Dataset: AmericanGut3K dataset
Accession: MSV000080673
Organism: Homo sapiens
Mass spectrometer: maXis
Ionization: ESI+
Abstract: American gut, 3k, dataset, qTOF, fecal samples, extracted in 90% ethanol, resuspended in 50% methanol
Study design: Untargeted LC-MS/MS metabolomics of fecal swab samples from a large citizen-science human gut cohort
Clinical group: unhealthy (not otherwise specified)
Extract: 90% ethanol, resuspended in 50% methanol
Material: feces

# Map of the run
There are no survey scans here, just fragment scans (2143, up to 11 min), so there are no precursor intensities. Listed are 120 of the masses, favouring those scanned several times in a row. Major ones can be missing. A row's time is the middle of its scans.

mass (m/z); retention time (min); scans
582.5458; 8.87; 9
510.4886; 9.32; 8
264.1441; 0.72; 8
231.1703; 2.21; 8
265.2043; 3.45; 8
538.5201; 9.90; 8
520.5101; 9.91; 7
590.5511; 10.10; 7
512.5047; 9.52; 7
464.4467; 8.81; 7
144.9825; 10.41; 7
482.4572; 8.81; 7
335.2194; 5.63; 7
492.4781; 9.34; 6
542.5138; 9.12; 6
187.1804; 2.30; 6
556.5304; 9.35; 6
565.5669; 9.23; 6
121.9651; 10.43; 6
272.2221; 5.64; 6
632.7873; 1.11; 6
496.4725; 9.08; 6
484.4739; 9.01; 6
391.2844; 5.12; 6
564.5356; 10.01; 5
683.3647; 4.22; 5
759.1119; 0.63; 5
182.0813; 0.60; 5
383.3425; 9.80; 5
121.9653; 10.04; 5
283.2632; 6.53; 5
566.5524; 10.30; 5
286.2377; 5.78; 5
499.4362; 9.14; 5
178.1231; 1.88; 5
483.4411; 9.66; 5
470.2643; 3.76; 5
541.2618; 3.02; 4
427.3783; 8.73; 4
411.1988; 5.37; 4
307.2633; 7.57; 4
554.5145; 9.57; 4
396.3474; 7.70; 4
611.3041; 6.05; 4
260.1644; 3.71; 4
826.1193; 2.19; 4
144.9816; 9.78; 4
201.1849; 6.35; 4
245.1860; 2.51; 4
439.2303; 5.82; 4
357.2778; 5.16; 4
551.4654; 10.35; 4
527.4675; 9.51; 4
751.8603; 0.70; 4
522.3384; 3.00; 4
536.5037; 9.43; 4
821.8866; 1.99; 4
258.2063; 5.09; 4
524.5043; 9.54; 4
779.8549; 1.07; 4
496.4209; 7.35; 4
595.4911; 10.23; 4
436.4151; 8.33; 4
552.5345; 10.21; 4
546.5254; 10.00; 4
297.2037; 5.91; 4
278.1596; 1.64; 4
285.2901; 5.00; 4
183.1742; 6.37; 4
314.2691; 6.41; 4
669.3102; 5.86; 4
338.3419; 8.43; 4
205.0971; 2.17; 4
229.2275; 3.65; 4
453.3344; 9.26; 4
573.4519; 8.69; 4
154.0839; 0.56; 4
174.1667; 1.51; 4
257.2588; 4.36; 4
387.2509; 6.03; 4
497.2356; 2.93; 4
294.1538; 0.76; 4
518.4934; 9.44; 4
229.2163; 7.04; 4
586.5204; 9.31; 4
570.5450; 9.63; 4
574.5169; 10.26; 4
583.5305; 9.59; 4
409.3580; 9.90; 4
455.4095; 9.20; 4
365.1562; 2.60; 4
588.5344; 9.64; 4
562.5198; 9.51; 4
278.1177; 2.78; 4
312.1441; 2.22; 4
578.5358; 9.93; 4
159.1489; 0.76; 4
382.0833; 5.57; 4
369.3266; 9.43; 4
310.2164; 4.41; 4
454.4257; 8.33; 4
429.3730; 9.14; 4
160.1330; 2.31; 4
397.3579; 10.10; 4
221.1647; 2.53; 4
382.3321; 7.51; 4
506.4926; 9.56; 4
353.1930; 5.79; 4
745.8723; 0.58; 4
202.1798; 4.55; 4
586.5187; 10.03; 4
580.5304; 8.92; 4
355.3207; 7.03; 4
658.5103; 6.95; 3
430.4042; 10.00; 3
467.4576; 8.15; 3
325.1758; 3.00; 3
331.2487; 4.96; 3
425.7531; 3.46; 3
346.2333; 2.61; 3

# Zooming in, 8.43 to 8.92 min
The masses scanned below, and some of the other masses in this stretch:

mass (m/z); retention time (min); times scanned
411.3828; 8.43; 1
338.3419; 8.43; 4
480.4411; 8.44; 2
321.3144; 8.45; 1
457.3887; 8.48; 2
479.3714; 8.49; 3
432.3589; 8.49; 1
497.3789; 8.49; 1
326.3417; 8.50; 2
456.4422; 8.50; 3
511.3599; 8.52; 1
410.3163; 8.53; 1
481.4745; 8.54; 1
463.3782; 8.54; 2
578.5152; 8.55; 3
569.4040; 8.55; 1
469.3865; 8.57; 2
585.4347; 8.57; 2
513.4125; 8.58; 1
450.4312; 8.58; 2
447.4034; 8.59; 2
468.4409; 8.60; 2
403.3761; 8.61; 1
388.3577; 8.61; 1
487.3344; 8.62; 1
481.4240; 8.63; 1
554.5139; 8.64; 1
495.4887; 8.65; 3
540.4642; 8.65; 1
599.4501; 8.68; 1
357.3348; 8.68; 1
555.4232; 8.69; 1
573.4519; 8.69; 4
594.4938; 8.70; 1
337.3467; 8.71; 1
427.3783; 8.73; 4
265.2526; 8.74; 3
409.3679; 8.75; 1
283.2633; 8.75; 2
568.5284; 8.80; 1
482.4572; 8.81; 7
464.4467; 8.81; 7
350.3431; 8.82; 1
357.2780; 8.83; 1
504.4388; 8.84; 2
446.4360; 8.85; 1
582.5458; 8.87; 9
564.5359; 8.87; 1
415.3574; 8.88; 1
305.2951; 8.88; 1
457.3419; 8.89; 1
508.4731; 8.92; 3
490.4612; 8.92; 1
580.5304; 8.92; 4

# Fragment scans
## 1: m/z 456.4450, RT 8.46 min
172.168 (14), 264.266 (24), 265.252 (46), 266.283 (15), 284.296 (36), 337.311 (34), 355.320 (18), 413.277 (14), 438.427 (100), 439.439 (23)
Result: Unknown.

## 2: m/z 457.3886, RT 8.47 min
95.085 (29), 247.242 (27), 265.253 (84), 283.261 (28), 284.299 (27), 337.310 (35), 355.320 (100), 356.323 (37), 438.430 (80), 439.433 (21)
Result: Ion formula probably C27H53O5+.

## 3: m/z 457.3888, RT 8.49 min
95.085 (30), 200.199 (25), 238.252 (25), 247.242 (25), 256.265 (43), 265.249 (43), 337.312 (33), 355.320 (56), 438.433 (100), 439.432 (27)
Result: Ion formula probably C27H53O5+. This scan alone may not settle the call. Much of the strong signal is not assigned to this ion.

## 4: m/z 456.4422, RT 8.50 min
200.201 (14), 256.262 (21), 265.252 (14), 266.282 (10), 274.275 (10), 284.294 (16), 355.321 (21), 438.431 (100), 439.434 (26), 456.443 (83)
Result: Candidate ion formulas, none certain: C28H58NO3+, score 0.81. Top candidate: [M+H]+ of C28H57NO3. Assuming C28H58NO3+: fragment formulas: 438.431 C28H56NO2+, 355.321 C22H43O3+, 284.294 C18H38NO+, 256.262 C16H34NO+, 200.201 C12H26NO+. Neutral losses: H2O to 438.431.

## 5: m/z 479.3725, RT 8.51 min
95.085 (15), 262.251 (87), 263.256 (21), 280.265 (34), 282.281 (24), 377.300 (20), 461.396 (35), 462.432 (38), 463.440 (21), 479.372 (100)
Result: Ion formula probably C29H51O5+. This scan alone may not settle the call. Much of the strong signal is not assigned to this ion.

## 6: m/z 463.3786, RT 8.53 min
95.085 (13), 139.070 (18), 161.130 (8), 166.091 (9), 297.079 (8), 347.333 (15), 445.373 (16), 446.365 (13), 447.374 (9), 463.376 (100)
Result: Ion formula C29H51O4+; adduct and structure open. This scan alone may not settle the call.

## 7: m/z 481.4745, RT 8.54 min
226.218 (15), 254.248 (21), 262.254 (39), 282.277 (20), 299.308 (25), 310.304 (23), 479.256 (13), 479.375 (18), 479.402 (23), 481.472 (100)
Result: Not annotated.

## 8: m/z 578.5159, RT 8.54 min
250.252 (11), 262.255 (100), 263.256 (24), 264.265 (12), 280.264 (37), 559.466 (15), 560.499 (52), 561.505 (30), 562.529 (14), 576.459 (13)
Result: Ion formula probably C36H68NO4+.

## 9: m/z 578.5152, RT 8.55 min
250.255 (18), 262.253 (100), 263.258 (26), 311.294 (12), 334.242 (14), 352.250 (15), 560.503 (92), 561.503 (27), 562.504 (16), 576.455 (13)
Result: Likely the lipid Cer 36:3;O3 (C36H67NO4, [M+H]+). Estimated probability 0.74.
Annotated peaks: 262.253: C18H32N+; 311.294: C20H39O2+; 560.503: C36H66NO3+ (H2O lost)

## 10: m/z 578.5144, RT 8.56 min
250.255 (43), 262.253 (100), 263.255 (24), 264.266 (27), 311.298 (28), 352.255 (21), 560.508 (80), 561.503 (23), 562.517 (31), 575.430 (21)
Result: Ion formula C36H68NO4+; adduct and structure open.

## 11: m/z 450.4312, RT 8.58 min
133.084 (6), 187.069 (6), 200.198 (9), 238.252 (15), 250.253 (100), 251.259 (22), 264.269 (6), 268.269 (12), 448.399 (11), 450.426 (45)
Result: Likely the lipid Cer 29:1;O2 (C29H57NO3, [M+H-H2O]+). This scan alone may not settle the call. Estimated probability 0.75.
Annotated peaks: 238.252: C16H32N+; 250.253: C17H32N+; 264.269: C18H34N+ (C11H22O2 lost); 450.426: C29H56NO2+ (precursor)

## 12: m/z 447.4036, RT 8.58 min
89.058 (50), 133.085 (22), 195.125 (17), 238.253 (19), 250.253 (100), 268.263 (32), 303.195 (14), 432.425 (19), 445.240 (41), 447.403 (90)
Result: Ion formula C26H55O5+; adduct and structure open. This scan alone may not settle the call. Much of the strong signal is not assigned to this ion.

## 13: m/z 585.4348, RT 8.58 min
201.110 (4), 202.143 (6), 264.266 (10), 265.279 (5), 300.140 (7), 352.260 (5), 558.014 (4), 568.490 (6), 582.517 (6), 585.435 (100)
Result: Ion formula probably C33H61O8+. This scan alone may not settle the call.

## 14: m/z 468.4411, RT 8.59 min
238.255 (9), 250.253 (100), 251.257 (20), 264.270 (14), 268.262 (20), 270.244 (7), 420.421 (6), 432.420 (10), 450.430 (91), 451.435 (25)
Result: Appears at about the same time as scan 11, and the two masses fit one molecule, C29H57NO3, as [M+H-H2O]+ there and [M+H]+ here. That would make the ion C29H58NO3+.
Annotated peaks: 250.253: C17H32N+; 432.420: C29H54NO+ (2 H2O lost); 450.430: C29H56NO2+ (H2O lost)

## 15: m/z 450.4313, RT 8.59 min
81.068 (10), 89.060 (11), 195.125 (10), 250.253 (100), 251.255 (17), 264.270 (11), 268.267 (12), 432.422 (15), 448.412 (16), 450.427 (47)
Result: Likely the lipid Cer 29:1;O2 (C29H57NO3, [M+H-H2O]+). This scan alone may not settle the call. Estimated probability 0.75.
Annotated peaks: 250.253: C17H32N+; 450.427: C29H56NO2+ (precursor)

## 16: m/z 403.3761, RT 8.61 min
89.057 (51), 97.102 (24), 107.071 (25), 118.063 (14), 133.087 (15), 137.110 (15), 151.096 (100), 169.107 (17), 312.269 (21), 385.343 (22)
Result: No confident match or formula.

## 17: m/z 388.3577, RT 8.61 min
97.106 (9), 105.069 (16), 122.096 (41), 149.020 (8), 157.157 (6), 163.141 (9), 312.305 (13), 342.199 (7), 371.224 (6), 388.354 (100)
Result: Small ions: 122.096 C8H12N+.

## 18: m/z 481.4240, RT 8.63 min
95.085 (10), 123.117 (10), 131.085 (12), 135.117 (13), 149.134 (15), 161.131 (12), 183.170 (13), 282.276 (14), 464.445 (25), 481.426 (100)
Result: Small ions: 135.117 C10H15+, 123.117 C9H15+.

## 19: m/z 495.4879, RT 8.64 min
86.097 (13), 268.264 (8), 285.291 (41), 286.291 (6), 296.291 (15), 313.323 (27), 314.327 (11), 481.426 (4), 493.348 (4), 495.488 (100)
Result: Ion formula probably C31H63N2O2+. This scan alone may not settle the call.

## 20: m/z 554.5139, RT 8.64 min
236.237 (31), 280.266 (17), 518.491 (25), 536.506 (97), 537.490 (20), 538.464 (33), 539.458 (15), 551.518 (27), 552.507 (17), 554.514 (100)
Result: Ion formula probably C34H68NO4+.

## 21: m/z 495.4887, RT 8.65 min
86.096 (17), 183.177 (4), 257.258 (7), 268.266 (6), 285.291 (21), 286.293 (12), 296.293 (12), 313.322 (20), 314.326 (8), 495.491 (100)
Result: Small ions: 86.096 C5H12N+.

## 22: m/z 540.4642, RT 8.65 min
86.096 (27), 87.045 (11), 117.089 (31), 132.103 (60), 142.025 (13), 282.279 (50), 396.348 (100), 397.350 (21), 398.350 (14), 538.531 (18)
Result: Small ions: 86.096 C5H12N+.

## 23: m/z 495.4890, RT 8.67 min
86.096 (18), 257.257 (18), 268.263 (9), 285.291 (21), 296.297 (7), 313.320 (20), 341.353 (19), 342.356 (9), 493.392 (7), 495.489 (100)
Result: Ion formula probably C31H63N2O2+. This scan alone may not settle the call.

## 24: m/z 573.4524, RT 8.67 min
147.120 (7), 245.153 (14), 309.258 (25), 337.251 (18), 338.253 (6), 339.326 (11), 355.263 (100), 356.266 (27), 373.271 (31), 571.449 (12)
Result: Ion C36H61O5+, likely [M+H]+ of C36H60O5; structure open.

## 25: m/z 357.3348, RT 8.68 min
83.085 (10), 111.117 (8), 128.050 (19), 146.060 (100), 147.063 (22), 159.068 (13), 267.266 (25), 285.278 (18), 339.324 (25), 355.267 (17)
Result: Neutral losses: H2O to 339.324.

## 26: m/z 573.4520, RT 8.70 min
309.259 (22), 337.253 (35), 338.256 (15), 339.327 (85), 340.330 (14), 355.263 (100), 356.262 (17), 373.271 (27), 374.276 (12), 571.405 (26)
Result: Ion formula C36H61O5+; adduct and structure open. This scan alone may not settle the call.

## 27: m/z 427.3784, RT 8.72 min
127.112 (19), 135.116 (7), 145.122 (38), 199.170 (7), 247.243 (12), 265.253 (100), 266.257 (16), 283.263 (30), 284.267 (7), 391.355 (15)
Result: Ion C26H51O4+, likely [M+H]+ of C26H50O4; structure open.

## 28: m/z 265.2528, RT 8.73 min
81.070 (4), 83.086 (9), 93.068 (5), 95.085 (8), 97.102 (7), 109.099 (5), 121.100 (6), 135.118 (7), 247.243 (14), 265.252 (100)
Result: Ion formula C18H33O+; adduct and structure open. This scan alone may not settle the call.

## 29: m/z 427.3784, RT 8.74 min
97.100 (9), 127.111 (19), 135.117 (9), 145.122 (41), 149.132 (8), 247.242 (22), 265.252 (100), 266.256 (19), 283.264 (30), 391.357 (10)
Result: Ion C26H51O4+, likely [M+H]+ of C26H50O4; structure open. Estimated probability 0.99.
Annotated peaks: 97.100: C7H13+; 127.111: C8H15O+; 135.117: C10H15+; 145.122: C8H17O2+; 149.132: C11H17+; 265.252: C18H33O+ (C8H18O3 lost); 391.357: C26H47O2+ (2 H2O lost)
Possible structures for C26H50O4 [M+H]+ (probability): 0.19 FAHFA 26:0, CCCCCCCCCC(CCCCCCCC(=O)O)OC(=O)CCCCCCC; 0.16 12-octanoyloxyoctadecanoic acid, CCCCCCCC(=O)OC(CCCCCC)CCCCCCCCCCC(=O)O; 0.65 other

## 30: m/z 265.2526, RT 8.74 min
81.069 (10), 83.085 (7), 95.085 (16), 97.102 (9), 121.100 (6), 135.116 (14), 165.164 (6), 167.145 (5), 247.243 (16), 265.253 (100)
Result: Ion C18H33O+, likely [M+H-H2O]+ of C18H34O2; structure open. This scan alone may not settle the call. Estimated probability 0.82.
Annotated peaks: 81.069: C6H9+ (C12H24O lost); 83.085: C6H11+ (C12H22O lost); 95.085: C7H11+ (C11H22O lost); 135.116: C10H15+ (C8H18O lost); 165.164: C12H21+ (C6H12O lost); 265.253: C18H33O+ (precursor)

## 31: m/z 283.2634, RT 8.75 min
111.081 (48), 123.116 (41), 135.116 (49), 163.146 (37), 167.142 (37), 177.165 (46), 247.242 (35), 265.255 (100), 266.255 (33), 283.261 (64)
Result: Ion formula C18H35O2+; adduct and structure open.

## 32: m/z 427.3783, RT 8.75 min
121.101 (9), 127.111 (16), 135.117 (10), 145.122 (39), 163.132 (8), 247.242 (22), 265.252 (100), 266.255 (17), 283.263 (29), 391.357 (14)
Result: Ion C26H51O4+, likely [M+H]+ of C26H50O4; structure open. Estimated probability 0.99. Class: Fatty Acyls.
Annotated peaks: 121.101: C9H13+; 127.111: C8H15O+; 135.117: C10H15+; 145.122: C8H17O2+; 163.132: C8H19O3+; 265.252: C18H33O+ (C8H18O3 lost); 283.263: C18H35O2+ (C8H16O2 lost); 391.357: C26H47O2+ (2 H2O lost)
Possible structures for C26H50O4 [M+H]+ (probability): 0.19 FAHFA 26:0, CCCCCCCCCC(CCCCCCCC(=O)O)OC(=O)CCCCCCC; 0.16 12-octanoyloxyoctadecanoic acid, CCCCCCCC(=O)OC(CCCCCC)CCCCCCCCCCC(=O)O; 0.65 other

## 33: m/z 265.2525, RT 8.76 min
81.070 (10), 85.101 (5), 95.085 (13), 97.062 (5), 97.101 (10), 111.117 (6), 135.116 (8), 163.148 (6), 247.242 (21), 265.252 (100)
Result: Ion C18H33O+, likely [M+H-H2O]+ of C18H34O2; structure open. Estimated probability 0.88.
Annotated peaks: 81.070: C6H9+ (C12H24O lost); 85.101: C6H13+ (C12H20O lost); 95.085: C7H11+ (C11H22O lost); 97.101: C7H13+ (C11H20O lost); 111.117: C8H15+ (C10H18O lost); 135.116: C10H15+ (C8H18O lost); 163.148: C12H19+ (C6H14O lost); 247.242: C18H31+ (H2O lost); 265.252: C18H33O+ (precursor)

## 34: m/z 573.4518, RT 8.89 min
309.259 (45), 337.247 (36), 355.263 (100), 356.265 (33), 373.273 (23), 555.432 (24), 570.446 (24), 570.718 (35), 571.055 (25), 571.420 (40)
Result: Ion formula C36H61O5+; adduct and structure open.

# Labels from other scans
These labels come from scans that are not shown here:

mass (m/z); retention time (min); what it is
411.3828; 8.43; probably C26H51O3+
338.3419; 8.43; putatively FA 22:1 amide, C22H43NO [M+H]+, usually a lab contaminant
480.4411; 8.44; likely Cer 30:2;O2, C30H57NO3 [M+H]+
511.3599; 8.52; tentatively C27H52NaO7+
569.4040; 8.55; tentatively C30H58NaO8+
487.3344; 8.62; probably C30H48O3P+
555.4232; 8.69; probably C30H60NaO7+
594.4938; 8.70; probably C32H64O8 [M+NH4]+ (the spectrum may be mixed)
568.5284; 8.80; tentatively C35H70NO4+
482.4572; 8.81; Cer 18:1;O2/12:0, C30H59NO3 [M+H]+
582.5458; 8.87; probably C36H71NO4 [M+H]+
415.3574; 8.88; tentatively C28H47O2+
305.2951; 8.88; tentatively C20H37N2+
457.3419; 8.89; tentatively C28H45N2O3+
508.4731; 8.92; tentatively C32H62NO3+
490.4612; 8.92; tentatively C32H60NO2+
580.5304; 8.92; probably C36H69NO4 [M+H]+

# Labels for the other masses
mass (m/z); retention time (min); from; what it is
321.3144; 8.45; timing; probably [M+H-NH3]+ of the molecule that gives 338.3419 (putatively FA 22:1 amide), usually a lab contaminant
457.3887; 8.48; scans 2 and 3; tentatively C27H53O5+
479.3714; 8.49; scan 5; tentatively C29H51O5+ (the spectrum may be mixed)
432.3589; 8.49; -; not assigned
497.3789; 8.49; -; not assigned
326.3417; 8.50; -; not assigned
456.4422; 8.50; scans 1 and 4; not assigned
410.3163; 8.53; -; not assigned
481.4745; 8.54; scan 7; not assigned
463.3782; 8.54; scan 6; probably C29H51O4+
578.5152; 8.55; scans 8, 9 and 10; likely Cer 36:3;O3, C36H67NO4 [M+H]+
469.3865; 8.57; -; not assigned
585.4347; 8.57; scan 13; tentatively C33H61O8+
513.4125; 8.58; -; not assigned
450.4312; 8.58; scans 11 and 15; likely Cer 29:1;O2, C29H57NO3 [M+H-H2O]+
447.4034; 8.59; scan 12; probably C26H55O5+ (the spectrum may be mixed)
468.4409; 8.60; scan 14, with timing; probably [M+H]+ of the molecule that gives 450.4312 (likely Cer 29:1;O2)
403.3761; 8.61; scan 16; not assigned
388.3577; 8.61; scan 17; not assigned
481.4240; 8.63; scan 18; not assigned
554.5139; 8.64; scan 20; tentatively C34H68NO4+
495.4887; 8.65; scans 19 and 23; tentatively C31H63N2O2+
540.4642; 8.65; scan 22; not assigned
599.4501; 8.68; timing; probably [M+Na]+ of the molecule that gives 594.4938 (C32H64O8)
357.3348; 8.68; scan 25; not assigned
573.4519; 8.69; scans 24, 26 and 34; probably C36H60O5 [M+H]+
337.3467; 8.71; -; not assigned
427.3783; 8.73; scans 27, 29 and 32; probably C26H50O4 [M+H]+
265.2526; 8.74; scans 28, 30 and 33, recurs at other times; probably C18H34O2 [M+H-H2O]+ (perhaps background, or a peak's tail)
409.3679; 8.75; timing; probably [M+H-H2O]+ of the molecule that gives 427.3783 (C26H50O4)
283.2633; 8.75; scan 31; probably C18H35O2+
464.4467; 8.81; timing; probably [M+H-H2O]+ of the molecule that gives 482.4572 (Cer 18:1;O2/12:0)
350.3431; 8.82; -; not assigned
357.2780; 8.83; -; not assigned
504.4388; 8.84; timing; probably [M+Na]+ of the molecule that gives 482.4572 (Cer 18:1;O2/12:0)
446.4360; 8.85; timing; probably [M+H-2H2O]+ of the molecule that gives 482.4572 (Cer 18:1;O2/12:0)
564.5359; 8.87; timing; probably [M+H-H2O]+ of the molecule that gives 582.5458 (C36H71NO4)

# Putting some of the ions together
- At 8.43 min, 2 masses probably come from one molecule, putatively FA 22:1 amide (C22H43NO), usually a lab contaminant: 338.3419 [M+H]+ and 321.3144 [M+H-NH3]+.
- At 8.58 min, 2 masses probably come from one molecule, likely Cer 29:1;O2 (C29H57NO3): 450.4312 [M+H-H2O]+ and 468.4409 [M+H]+.
- At 8.70 min, 2 masses probably come from one molecule, C32H64O8: 594.4938 [M+NH4]+ and 599.4501 [M+Na]+.
- At 8.73 min, 2 masses probably come from one molecule, C26H50O4: 427.3783 [M+H]+ and 409.3679 [M+H-H2O]+.
- At 8.81 min, 4 masses probably come from one molecule, Cer 18:1;O2/12:0 (C30H59NO3): 482.4572 [M+H]+, 504.4388 [M+Na]+, 464.4467 [M+H-H2O]+ and 446.4360 [M+H-2H2O]+.
- At 8.87 min, 2 masses probably come from one molecule, C36H71NO4: 582.5458 [M+H]+ and 564.5359 [M+H-H2O]+.